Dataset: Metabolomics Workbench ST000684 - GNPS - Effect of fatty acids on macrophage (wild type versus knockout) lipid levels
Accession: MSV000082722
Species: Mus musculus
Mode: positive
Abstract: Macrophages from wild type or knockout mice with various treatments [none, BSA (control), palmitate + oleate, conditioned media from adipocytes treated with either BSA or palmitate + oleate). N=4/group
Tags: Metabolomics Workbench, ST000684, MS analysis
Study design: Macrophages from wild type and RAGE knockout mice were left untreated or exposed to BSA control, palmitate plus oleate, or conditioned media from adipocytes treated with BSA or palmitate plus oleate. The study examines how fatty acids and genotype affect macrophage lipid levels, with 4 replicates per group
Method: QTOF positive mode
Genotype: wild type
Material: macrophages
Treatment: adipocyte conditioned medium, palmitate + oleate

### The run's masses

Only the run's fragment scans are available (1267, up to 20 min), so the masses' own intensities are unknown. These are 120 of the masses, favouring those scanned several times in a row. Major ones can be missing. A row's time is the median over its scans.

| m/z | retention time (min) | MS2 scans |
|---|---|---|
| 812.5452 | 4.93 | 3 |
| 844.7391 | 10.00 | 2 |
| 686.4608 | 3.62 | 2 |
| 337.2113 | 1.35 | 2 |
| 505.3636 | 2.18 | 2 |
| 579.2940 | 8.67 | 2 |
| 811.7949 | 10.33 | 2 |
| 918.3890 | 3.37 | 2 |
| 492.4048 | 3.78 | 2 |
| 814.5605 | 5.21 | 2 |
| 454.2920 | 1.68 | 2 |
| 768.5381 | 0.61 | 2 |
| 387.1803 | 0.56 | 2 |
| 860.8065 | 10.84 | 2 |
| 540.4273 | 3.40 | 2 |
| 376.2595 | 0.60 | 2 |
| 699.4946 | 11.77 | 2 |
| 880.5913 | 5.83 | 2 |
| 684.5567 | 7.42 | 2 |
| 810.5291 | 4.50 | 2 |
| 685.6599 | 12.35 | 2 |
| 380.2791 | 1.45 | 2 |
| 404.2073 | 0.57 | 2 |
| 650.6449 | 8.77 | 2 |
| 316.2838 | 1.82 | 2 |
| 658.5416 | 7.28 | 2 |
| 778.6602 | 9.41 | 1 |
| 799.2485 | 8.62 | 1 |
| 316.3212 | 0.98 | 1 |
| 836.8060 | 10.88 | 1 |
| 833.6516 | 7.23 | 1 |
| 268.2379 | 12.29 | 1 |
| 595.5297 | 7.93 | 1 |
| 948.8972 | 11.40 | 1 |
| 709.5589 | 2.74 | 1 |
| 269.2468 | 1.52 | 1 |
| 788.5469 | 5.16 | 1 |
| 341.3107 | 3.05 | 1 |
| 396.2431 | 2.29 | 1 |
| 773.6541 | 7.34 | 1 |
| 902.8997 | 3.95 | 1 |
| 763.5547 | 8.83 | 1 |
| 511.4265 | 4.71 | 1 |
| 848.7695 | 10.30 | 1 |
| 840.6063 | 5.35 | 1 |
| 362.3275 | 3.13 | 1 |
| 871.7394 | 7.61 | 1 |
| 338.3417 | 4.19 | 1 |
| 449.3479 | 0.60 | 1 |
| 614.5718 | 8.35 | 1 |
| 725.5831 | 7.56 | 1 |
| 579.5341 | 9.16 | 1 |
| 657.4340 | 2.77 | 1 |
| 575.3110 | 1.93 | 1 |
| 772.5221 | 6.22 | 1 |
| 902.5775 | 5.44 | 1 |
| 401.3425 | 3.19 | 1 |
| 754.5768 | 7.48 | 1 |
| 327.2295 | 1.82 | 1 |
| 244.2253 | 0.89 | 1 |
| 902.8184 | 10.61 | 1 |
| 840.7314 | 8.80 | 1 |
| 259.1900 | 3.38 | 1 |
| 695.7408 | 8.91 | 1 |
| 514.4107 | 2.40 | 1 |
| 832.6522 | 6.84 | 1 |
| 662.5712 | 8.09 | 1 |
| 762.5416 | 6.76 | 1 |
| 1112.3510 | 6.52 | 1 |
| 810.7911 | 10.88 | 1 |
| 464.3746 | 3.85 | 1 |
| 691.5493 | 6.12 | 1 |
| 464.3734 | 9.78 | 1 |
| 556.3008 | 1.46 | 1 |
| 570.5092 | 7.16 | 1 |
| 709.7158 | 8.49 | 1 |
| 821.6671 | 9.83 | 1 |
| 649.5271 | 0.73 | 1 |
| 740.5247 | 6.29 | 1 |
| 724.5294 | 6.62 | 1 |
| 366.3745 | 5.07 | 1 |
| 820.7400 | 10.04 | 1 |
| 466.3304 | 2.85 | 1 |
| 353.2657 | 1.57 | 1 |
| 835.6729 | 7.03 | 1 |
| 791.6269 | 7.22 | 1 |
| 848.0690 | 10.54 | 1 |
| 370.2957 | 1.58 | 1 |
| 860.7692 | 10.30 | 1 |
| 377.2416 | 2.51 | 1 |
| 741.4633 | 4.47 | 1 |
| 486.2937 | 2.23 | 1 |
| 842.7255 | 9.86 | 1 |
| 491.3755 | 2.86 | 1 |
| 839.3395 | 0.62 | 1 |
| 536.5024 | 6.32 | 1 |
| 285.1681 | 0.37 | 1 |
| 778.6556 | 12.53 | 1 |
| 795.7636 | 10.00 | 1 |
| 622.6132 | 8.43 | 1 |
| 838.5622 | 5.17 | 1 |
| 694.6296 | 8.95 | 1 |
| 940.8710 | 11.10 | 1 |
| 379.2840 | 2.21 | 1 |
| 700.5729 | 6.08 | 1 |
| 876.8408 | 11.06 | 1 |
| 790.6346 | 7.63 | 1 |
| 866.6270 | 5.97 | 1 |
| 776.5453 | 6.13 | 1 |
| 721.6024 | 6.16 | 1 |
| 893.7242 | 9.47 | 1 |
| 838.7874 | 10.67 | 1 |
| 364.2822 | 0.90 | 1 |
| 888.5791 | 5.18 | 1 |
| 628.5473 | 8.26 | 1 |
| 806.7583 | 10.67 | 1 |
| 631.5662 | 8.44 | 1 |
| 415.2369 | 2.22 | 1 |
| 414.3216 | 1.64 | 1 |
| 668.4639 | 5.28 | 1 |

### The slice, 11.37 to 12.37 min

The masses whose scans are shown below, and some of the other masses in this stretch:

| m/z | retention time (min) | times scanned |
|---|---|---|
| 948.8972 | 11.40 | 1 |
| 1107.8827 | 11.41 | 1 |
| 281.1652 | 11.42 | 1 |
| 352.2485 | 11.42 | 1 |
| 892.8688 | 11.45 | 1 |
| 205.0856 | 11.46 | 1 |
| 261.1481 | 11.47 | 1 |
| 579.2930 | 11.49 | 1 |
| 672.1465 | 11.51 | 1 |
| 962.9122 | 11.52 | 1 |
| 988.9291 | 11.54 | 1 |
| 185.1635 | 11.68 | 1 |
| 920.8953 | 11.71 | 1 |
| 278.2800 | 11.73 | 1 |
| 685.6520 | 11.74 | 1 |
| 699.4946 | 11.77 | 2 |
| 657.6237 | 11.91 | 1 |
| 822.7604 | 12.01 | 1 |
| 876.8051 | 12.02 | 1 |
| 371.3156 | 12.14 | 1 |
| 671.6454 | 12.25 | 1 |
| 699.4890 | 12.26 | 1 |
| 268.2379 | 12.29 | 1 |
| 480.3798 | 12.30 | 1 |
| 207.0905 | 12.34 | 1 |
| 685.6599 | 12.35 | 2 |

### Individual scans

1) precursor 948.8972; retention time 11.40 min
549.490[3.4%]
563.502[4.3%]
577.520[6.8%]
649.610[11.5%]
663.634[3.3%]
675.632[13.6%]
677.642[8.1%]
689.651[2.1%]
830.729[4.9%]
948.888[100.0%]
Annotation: triacylglycerol; TG 57:1; C60H114O6; [M+NH4]+.
Peaks: 948.888 precursor; 677.642 C44H85O4+; 675.632 C44H83O4+; 649.610 C42H81O4+; 577.520 C37H69O4+; 563.502 C36H67O4+; 549.490 C35H65O4+

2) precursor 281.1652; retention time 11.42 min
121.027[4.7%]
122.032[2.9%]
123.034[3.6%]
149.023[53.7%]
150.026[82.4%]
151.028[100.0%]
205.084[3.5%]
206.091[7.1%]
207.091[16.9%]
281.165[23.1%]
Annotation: Tentative composition C16H23O4+. What was isolated is the M+2 isotope of that ion.

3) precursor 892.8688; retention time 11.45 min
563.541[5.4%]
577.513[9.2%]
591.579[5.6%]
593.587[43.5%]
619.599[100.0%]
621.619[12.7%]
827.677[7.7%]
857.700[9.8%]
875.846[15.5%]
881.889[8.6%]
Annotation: Tentative composition C57H114NO5+.
Peaks: 875.846 C57H111O5+; 621.619 C41H81O3+; 619.599 C41H79O3+; 593.587 C39H77O3+; 563.541 C37H71O3+

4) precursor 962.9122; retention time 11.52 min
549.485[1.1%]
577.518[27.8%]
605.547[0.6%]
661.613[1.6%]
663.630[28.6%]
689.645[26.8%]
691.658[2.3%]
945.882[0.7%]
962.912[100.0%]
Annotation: Lipid: TG 58:1 (C61H116O6, [M+NH4]+).
Peaks: 962.912 precursor; 691.658 C45H87O4+; 689.645 C45H85O4+; 663.630 C43H83O4+; 661.613 C43H81O4+; 577.518 C37H69O4+

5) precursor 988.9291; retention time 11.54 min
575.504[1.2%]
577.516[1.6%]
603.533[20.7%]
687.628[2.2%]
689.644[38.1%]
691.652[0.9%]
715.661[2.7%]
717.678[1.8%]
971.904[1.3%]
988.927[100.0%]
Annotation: [M+NH4]+ of TG 60:2, C63H118O6 (rule-based lipid annotation).
Peaks: 988.927 precursor; 717.678 C47H89O4+; 715.661 C47H87O4+; 689.644 C45H85O4+; 687.628 C45H83O4+; 603.533 C39H71O4+; 577.516 C37H69O4+

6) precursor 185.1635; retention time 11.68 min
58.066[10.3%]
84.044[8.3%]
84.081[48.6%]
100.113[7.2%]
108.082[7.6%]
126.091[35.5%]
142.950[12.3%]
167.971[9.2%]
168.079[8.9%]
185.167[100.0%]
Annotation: By mass alone: 84.081 C5H10N+, 84.044 C4H6NO+. Possible markers: 84.081 (lysine or pipecolate immonium), 84.044 (glutamate or glutamine fragment).

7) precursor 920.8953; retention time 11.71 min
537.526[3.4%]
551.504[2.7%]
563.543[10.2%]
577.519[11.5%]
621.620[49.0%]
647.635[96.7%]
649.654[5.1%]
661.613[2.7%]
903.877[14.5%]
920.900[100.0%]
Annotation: Tentative composition C59H118NO5+.
Peaks: 920.900 precursor; 903.877 C59H115O5+; 647.635 C43H83O3+; 621.620 C41H81O3+

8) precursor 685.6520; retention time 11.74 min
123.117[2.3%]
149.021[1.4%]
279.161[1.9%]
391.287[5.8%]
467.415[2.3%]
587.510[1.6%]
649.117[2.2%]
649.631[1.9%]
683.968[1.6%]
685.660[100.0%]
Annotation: Precursor loses 2 H2O to 649.631. By mass alone: 123.117 C9H15+.

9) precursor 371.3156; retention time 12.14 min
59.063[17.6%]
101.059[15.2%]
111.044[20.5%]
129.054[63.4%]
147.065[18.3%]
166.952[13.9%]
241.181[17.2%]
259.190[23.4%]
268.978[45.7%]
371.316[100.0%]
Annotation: Not annotated.

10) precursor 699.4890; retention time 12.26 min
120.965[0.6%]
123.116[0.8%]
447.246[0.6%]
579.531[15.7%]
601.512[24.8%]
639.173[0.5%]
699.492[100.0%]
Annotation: C37H73NaO8P+; most likely C37H73O8P as [M+Na]+. No structure assigned. (p = 0.99). Class: Glycerophospholipids.
Peaks: 699.492 precursor; 601.512 C37H70NaO4+; 579.531 C35H72NaO4+

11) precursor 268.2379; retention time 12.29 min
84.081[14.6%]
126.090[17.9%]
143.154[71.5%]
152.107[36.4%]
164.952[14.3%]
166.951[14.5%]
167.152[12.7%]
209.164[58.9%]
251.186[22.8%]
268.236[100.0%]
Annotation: Candidate ion formulas, none certain: C15H30N3O+, score 0.12. Precursor loses C3H9N to 209.164. By mass alone: 143.154 C8H19N2+, 84.081 C5H10N+. Possible markers: 84.081 (lysine or pipecolate immonium).

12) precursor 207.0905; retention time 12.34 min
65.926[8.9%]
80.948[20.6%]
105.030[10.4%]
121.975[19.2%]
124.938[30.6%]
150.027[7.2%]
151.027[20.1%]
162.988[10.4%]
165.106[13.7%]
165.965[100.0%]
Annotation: Probably not a sample metabolite as such: calcium adduct ion, CaC8H18NONa+. (p = 0.67)

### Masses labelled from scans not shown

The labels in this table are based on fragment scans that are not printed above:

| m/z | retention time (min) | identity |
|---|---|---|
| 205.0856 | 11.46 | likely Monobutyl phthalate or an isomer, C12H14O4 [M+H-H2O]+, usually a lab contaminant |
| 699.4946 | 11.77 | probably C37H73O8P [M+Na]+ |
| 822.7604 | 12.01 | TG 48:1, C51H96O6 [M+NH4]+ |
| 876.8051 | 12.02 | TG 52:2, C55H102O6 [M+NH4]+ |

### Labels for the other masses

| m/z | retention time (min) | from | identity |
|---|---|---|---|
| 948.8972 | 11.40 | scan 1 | TG 57:1, C60H114O6 [M+NH4]+ |
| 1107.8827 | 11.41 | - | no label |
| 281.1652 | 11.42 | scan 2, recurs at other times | perhaps an isotope peak of C16H23O4+ (perhaps background, or a peak's tail) |
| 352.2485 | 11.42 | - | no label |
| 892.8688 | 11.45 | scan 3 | tentatively C57H114NO5+ |
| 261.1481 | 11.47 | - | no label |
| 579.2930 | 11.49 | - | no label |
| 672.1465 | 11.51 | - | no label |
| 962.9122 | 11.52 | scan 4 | TG 58:1, C61H116O6 [M+NH4]+ |
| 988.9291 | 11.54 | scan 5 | TG 60:2, C63H118O6 [M+NH4]+ |
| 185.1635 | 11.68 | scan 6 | no label |
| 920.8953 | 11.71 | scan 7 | tentatively C59H118NO5+ |
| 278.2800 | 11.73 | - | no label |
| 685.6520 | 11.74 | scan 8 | no label |
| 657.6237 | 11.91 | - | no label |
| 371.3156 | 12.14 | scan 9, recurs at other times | no label (perhaps background, or a peak's tail) |
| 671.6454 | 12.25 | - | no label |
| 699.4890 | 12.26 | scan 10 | probably C37H73O8P [M+Na]+ |
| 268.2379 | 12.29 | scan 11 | no label |
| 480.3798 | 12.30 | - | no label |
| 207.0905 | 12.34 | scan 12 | probably a calcium adduct ion |
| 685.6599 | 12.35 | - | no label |